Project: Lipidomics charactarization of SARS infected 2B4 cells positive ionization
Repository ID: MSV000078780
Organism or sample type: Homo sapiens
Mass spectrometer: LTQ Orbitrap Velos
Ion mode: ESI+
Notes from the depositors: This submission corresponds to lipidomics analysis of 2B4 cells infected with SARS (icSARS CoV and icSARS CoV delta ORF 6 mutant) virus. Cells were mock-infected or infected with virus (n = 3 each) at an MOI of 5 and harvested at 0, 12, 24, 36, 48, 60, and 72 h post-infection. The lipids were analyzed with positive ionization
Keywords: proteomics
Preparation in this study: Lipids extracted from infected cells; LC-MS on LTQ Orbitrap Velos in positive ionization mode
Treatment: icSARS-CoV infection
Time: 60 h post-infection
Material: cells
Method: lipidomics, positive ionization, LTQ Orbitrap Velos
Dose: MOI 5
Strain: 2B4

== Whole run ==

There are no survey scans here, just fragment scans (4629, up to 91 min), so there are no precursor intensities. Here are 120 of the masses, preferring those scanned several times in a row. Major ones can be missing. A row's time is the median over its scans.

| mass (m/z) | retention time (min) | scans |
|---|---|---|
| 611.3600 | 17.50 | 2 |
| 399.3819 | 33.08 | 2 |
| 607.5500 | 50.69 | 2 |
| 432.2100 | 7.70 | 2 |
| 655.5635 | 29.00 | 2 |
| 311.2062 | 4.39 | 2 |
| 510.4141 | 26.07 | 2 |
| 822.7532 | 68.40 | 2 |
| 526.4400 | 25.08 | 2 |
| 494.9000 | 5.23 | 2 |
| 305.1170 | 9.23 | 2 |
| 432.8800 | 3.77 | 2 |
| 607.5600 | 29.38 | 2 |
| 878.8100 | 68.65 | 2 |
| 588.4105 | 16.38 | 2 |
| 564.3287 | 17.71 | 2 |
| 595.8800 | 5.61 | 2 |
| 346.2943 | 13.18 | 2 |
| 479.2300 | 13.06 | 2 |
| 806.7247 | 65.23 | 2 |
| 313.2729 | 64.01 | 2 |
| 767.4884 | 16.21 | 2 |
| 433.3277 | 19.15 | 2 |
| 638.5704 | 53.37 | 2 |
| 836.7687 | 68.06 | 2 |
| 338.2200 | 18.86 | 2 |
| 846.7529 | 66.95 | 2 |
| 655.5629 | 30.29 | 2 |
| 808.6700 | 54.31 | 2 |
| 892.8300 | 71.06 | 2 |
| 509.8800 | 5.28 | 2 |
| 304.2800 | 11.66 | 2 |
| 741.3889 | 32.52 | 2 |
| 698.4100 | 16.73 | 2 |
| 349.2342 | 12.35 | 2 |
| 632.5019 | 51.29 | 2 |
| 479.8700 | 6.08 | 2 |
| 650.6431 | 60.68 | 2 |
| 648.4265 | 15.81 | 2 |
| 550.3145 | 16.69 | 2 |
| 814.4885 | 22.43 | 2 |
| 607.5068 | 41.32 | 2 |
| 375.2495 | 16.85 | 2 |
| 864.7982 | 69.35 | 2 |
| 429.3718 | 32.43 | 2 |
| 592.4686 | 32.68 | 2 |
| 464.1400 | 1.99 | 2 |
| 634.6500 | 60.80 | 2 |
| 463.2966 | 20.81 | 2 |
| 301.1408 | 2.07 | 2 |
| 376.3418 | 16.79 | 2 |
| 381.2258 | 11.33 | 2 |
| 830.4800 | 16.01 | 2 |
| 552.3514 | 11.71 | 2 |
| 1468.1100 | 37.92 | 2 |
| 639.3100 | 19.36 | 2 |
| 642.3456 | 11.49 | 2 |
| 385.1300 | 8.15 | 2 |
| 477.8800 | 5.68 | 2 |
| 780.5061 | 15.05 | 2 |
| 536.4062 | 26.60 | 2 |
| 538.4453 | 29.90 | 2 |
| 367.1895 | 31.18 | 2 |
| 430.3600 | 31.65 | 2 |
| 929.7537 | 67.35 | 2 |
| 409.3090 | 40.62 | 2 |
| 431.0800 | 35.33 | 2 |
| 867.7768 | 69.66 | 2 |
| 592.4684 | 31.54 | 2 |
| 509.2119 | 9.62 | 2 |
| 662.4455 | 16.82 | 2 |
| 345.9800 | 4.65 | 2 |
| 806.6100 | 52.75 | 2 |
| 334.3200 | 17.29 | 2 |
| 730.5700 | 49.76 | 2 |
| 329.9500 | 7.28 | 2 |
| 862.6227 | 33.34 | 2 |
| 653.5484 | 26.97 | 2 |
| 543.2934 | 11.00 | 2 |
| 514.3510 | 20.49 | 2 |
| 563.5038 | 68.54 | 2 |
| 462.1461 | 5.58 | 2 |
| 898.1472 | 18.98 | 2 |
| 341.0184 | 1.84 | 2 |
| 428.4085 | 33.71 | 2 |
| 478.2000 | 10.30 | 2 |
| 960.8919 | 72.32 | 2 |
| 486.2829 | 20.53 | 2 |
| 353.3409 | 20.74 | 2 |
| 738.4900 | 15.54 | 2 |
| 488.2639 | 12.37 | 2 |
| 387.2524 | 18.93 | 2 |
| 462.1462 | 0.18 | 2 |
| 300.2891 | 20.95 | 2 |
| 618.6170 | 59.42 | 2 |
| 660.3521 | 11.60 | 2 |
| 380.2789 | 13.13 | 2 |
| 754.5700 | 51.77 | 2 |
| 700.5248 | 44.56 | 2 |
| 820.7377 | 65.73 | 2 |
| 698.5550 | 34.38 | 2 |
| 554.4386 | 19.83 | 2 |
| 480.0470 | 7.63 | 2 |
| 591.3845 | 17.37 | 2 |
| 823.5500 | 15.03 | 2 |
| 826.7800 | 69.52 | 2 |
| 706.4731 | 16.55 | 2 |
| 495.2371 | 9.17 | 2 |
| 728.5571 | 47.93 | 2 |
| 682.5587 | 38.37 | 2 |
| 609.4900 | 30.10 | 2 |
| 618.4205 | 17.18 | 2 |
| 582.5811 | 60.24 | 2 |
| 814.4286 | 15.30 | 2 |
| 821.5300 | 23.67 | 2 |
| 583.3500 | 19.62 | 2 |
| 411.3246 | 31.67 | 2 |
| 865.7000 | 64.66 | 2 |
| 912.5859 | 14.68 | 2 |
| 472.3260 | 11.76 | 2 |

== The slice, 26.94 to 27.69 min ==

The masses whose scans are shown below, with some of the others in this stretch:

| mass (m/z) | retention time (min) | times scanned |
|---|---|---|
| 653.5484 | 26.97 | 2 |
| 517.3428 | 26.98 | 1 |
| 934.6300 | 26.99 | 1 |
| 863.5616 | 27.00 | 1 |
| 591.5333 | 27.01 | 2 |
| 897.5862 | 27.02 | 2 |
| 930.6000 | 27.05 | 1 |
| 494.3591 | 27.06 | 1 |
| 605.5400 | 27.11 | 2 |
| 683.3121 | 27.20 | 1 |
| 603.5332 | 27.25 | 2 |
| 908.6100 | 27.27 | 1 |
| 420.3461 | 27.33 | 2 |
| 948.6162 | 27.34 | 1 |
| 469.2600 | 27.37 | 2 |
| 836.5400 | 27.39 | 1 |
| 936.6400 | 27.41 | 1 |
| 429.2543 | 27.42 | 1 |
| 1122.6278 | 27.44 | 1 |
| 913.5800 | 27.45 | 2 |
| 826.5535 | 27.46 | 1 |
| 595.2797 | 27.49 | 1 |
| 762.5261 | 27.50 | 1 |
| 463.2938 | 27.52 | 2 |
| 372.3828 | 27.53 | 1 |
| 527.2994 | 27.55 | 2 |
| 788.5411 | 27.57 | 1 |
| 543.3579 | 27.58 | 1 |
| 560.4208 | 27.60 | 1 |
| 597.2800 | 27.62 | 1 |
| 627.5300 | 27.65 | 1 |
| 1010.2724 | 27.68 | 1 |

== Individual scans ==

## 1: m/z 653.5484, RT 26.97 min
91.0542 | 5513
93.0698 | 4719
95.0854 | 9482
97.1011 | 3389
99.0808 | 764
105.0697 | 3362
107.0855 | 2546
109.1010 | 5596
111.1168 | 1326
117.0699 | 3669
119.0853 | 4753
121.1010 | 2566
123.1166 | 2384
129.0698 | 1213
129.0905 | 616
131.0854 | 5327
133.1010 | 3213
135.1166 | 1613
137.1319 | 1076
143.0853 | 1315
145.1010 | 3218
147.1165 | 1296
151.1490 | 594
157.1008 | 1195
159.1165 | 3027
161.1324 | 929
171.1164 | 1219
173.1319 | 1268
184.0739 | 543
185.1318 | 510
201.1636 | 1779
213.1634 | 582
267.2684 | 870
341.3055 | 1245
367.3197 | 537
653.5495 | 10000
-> Ion formula C43H73O4+; adduct and structure open. Likely class: Glycerolipids.
Peaks:
m/z 91.0542 C7H7+
m/z 93.0698 C7H9+
m/z 95.0854 C7H11+
m/z 97.1011 C7H13+
m/z 99.0808 C6H11O+
m/z 105.0697 C8H9+
m/z 107.0855 C8H11+
m/z 109.1010 C8H13+
m/z 111.1168 C8H15+
m/z 117.0699 C9H9+
m/z 119.0853 C9H11+
m/z 121.1010 C9H13+
m/z 123.1166 C9H15+
m/z 129.0698 C10H9+
m/z 129.0905 C7H13O2+
m/z 131.0854 C10H11+
m/z 133.1010 C10H13+
m/z 135.1166 C10H15+
m/z 137.1319 C10H17+
m/z 143.0853 C11H11+
m/z 145.1010 C11H13+
m/z 147.1165 C11H15+
m/z 151.1490 C11H19+
m/z 157.1008 C12H13+
m/z 159.1165 C12H15+
m/z 161.1324 C12H17+
m/z 171.1164 C13H15+
m/z 173.1319 C13H17+
m/z 185.1318 C14H17+
m/z 201.1636 C15H21+
m/z 213.1634 C16H21+
m/z 267.2684 C18H35O+
m/z 341.3055 C21H41O3+
m/z 367.3197 C23H43O3+
m/z 653.5495 precursor

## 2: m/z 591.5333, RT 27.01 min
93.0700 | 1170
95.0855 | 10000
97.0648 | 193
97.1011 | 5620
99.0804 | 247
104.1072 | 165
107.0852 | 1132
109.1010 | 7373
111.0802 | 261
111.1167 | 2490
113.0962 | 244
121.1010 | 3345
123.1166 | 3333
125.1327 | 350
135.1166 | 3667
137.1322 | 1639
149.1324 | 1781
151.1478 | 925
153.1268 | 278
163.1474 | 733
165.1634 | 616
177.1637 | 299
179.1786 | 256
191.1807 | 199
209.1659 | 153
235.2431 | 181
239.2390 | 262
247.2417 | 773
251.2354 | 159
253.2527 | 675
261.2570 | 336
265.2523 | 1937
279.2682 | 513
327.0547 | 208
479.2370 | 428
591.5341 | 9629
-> Ion formula C38H71O4+; adduct and structure open. Likely class: Glycerolipids.
Peaks:
m/z 93.0700 C7H9+
m/z 95.0855 C7H11+
m/z 97.1011 C7H13+
m/z 107.0852 C8H11+
m/z 109.1010 C8H13+
m/z 111.1167 C8H15+
m/z 121.1010 C9H13+
m/z 123.1166 C9H15+
m/z 135.1166 C10H15+
m/z 137.1322 C10H17+
m/z 149.1324 C11H17+
m/z 151.1478 C11H19+
m/z 163.1474 C12H19+
m/z 165.1634 C12H21+
m/z 247.2417 C18H31+
m/z 253.2527 C17H33O+
m/z 265.2523 C18H33O+
m/z 279.2682 C19H35O+
m/z 591.5341 precursor

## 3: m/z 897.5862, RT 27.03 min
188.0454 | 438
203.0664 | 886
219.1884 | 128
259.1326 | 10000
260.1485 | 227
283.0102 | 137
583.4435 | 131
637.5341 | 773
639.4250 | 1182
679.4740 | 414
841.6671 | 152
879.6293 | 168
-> Ion formula probably C49H86O12P+. This ion alone may not settle the call.
Peaks:
m/z 259.1326 C16H19O3+
m/z 639.4250 C32H64O10P+

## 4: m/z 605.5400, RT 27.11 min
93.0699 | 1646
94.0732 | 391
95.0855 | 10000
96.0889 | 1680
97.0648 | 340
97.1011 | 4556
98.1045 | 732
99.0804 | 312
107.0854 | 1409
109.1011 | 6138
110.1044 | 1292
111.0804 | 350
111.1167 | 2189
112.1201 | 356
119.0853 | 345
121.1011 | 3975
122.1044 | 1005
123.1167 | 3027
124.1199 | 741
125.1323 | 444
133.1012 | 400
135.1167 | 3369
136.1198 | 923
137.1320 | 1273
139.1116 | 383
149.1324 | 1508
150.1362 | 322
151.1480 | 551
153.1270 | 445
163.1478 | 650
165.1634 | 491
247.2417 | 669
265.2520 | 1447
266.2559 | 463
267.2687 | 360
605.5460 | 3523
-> Formula candidates: C41H69N2O+, score 0.18. Low-mass fragments fit 163.1478 C12H19+, 151.1480 C11H19+, 149.1324 C11H17+, 137.1320 C10H17+, 135.1167 C10H15+, 123.1167 C9H15+, 121.1011 C9H13+, 111.1167 C8H15+, 109.1011 C8H13+, 107.0854 C8H11+, 97.1011 C7H13+, 95.0855 C7H11+, 93.0699 C7H9+.

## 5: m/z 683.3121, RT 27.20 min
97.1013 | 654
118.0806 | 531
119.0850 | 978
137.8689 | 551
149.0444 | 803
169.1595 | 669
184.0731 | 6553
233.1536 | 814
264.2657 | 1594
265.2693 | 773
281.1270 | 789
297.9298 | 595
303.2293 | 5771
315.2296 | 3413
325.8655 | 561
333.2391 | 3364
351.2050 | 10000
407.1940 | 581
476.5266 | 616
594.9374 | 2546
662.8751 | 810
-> Low-mass fragments fit 149.0444 C5H9O5+, 119.0850 C9H11+, 97.1013 C7H13+.

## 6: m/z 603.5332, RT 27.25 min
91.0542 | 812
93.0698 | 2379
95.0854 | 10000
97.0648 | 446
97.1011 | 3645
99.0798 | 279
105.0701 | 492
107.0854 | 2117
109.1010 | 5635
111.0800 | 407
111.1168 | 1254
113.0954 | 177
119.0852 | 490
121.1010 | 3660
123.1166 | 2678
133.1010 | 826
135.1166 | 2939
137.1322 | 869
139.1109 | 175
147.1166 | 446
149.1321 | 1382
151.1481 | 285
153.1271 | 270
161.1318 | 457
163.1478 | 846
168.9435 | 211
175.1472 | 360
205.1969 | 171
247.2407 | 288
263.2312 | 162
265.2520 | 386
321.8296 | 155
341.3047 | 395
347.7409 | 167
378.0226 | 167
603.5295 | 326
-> Ion C39H71O4+, likely [M+H-H2O]+ of C39H72O5; structure open. Likely class: Glycerolipids.
Peaks:
m/z 91.0542 C7H7+
m/z 93.0698 C7H9+
m/z 95.0854 C7H11+
m/z 97.0648 C6H9O+
m/z 97.1011 C7H13+
m/z 105.0701 C8H9+
m/z 107.0854 C8H11+
m/z 109.1010 C8H13+
m/z 111.0800 C7H11O+
m/z 111.1168 C8H15+
m/z 119.0852 C9H11+
m/z 121.1010 C9H13+
m/z 123.1166 C9H15+
m/z 133.1010 C10H13+
m/z 135.1166 C10H15+
m/z 137.1322 C10H17+
m/z 147.1166 C11H15+
m/z 149.1321 C11H17+
m/z 161.1318 C12H17+
m/z 163.1478 C12H19+
m/z 603.5295 precursor

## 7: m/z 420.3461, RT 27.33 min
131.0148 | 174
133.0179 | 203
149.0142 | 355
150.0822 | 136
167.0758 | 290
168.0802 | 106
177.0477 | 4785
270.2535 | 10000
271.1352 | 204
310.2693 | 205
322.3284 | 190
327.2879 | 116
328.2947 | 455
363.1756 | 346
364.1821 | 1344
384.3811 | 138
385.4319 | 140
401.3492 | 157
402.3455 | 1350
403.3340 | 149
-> Ion formula probably C26H46NO3+. A better scan would help confirm this.

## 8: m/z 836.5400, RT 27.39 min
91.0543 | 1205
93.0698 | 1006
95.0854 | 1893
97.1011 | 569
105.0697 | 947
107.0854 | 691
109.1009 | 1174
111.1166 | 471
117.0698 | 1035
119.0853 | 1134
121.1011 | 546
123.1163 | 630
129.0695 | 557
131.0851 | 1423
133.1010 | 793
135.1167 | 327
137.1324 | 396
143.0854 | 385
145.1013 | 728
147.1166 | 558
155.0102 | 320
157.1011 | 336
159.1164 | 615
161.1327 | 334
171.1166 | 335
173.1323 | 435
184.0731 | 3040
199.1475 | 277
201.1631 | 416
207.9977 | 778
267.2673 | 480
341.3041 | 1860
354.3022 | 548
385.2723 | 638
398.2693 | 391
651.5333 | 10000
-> Lipid: PS 40:6 (C46H78NO10P, [M+H]+). Sum composition; the individual chains are not resolved.
Peaks:
m/z 91.0543 C7H7+
m/z 93.0698 C7H9+
m/z 95.0854 C7H11+
m/z 97.1011 C7H13+
m/z 105.0697 C8H9+
m/z 107.0854 C8H11+
m/z 109.1009 C8H13+
m/z 111.1166 C8H15+
m/z 117.0698 C9H9+
m/z 119.0853 C9H11+
m/z 121.1011 C9H13+
m/z 123.1163 C9H15+
m/z 129.0695 C10H9+
m/z 131.0851 C10H11+
m/z 133.1010 C10H13+
m/z 145.1013 C11H13+
m/z 147.1166 C11H15+
m/z 159.1164 C12H15+
m/z 173.1323 C13H17+
m/z 201.1631 C15H21+
m/z 267.2673 C18H35O+
m/z 341.3041 C21H41O3+

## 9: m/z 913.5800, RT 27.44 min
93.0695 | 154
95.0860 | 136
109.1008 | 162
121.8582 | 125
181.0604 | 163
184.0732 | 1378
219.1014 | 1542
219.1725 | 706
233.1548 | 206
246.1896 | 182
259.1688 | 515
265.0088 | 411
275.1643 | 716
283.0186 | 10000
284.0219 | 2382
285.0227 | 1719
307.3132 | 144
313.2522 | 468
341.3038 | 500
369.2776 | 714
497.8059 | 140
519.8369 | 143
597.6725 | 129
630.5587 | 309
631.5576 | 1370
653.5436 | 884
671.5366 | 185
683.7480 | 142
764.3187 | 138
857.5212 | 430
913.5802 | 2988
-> Ion C47H87NaO13P+, likely [M+Na]+ of C47H87O13P; structure open. Likely class: Glycerophospholipids.
Peaks:
m/z 219.1014 C13H15O3+
m/z 219.1725 C13H24NaO+
m/z 259.1688 C17H23O2+
m/z 265.0088 C6H11NaO8P+
m/z 275.1643 C17H23O3+
m/z 283.0186 C6H13NaO9P+
m/z 313.2522 C22H33O+
m/z 341.3038 C21H41O3+
m/z 913.5802 precursor

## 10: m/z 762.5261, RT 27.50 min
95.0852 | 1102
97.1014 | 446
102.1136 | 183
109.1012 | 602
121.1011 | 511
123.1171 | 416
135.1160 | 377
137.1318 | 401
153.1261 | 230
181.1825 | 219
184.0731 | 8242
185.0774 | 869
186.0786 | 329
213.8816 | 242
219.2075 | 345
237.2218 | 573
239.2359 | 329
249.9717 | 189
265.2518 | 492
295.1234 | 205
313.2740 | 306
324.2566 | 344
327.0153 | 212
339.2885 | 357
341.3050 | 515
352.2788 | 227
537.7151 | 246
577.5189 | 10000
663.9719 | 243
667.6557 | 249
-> phosphatidylserine; PS 34:1; C40H76NO10P; [M+H]+. Sum composition; the individual chains are not resolved.
Peaks:
m/z 95.0852 C7H11+
m/z 97.1014 C7H13+
m/z 109.1012 C8H13+
m/z 121.1011 C9H13+
m/z 123.1171 C9H15+
m/z 137.1318 C10H17+
m/z 237.2218 C16H29O+
m/z 265.2518 C18H33O+
m/z 341.3050 C21H41O3+
m/z 577.5189 C37H69O4+

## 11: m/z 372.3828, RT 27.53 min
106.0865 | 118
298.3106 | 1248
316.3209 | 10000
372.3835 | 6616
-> Ion formula C23H50NO2+; adduct and structure open.
Peaks:
m/z 298.3106 C19H40NO+
m/z 316.3209 C19H42NO2+
m/z 372.3835 precursor

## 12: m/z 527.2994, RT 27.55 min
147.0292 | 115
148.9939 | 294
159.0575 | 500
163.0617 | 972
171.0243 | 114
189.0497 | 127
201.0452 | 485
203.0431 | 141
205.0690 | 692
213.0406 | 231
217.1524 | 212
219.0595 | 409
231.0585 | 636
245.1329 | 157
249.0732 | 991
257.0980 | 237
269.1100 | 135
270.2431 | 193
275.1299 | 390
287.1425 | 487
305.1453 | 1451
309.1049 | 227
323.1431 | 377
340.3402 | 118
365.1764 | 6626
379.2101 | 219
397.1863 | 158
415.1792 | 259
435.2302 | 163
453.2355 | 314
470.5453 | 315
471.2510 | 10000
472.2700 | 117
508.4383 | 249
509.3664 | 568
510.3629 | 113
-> Ion formula probably C31H43O7+. A better scan would help confirm this.

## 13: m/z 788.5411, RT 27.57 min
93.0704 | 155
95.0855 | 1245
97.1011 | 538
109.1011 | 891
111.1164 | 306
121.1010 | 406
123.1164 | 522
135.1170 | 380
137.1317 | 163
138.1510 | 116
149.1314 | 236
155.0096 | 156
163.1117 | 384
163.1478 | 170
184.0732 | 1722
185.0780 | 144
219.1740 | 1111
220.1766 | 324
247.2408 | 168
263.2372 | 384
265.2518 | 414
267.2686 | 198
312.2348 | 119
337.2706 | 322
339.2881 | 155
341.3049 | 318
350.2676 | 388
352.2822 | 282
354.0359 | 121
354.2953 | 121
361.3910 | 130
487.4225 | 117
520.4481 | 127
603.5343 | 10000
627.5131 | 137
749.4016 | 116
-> Level 3: PS 36:2 | C42H78NO10P | [M+H]+. Sum composition; the individual chains are not resolved.
Peaks:
m/z 95.0855 C7H11+
m/z 97.1011 C7H13+
m/z 109.1011 C8H13+
m/z 121.1010 C9H13+
m/z 123.1164 C9H15+
m/z 219.1740 C15H23O+
m/z 265.2518 C18H33O+
m/z 603.5343 C39H71O4+

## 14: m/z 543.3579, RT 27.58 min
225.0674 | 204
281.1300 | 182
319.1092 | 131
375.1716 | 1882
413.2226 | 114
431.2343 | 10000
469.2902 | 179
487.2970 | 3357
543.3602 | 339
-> Ion C33H52O4P+, likely [M+H]+ of C33H51O4P; structure open.
Peaks:
m/z 375.1716 C21H28O4P+
m/z 431.2343 C25H36O4P+
m/z 487.2970 C29H44O4P+
m/z 543.3602 precursor

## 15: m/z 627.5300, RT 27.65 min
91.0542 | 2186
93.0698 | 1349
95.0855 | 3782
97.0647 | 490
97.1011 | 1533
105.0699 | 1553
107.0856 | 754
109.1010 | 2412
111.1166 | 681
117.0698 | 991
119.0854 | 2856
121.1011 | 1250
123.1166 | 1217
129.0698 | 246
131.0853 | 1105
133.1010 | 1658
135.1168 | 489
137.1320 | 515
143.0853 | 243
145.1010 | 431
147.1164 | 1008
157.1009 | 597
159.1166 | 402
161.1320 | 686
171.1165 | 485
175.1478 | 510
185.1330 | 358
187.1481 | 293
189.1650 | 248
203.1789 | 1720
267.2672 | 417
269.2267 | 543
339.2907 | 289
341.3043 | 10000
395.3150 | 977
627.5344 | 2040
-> Ion C41H71O4+, likely [M+H-H2O]+ of C41H72O5; structure open. Likely class: Glycerolipids.
Peaks:
m/z 91.0542 C7H7+
m/z 93.0698 C7H9+
m/z 95.0855 C7H11+
m/z 97.0647 C6H9O+
m/z 97.1011 C7H13+
m/z 105.0699 C8H9+
m/z 107.0856 C8H11+
m/z 109.1010 C8H13+
m/z 111.1166 C8H15+
m/z 117.0698 C9H9+
m/z 119.0854 C9H11+
m/z 121.1011 C9H13+
m/z 123.1166 C9H15+
m/z 131.0853 C10H11+
m/z 133.1010 C10H13+
m/z 135.1168 C10H15+
m/z 137.1320 C10H17+
m/z 145.1010 C11H13+
m/z 147.1164 C11H15+
m/z 157.1009 C12H13+
m/z 159.1166 C12H15+
m/z 161.1320 C12H17+
m/z 171.1165 C13H15+
m/z 175.1478 C13H19+
m/z 203.1789 C15H23+
m/z 267.2672 C18H35O+
m/z 269.2267 C20H29+
m/z 341.3043 C21H41O3+
m/z 395.3150 C24H43O4+
m/z 627.5344 precursor

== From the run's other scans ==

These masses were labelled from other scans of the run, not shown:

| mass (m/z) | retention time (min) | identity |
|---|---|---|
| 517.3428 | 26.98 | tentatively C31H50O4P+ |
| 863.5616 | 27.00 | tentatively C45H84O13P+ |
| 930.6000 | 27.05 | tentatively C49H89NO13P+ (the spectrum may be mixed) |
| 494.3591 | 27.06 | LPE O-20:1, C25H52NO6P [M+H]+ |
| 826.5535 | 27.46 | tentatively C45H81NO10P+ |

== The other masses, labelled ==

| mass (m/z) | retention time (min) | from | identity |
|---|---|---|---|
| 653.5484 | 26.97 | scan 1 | C43H73O4+ |
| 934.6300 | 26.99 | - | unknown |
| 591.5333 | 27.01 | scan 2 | C38H71O4+ |
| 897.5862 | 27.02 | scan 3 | tentatively C49H86O12P+ |
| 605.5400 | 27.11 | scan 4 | unknown |
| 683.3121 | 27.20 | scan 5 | unknown |
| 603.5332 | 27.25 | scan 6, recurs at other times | probably C39H72O5 [M+H-H2O]+ (perhaps background, or a peak's tail) |
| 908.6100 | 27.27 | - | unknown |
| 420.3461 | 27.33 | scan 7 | tentatively C26H46NO3+ |
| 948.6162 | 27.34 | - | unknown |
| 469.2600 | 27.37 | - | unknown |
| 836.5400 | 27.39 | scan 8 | PS 40:6, C46H78NO10P [M+H]+ |
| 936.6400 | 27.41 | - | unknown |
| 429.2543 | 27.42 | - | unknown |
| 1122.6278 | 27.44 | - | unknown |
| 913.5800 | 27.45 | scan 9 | probably C47H87O13P [M+Na]+ |
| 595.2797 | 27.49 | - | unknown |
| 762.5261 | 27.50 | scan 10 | PS 34:1, C40H76NO10P [M+H]+ |
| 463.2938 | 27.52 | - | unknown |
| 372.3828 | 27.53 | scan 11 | C23H50NO2+ |
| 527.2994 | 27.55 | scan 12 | tentatively C31H43O7+ |
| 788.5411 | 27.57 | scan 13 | PS 36:2, C42H78NO10P [M+H]+ |
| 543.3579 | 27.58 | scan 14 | probably C33H51O4P [M+H]+ |
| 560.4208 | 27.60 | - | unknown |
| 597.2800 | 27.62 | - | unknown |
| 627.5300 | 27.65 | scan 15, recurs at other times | probably C41H72O5 [M+H-H2O]+ (perhaps background, or a peak's tail) |
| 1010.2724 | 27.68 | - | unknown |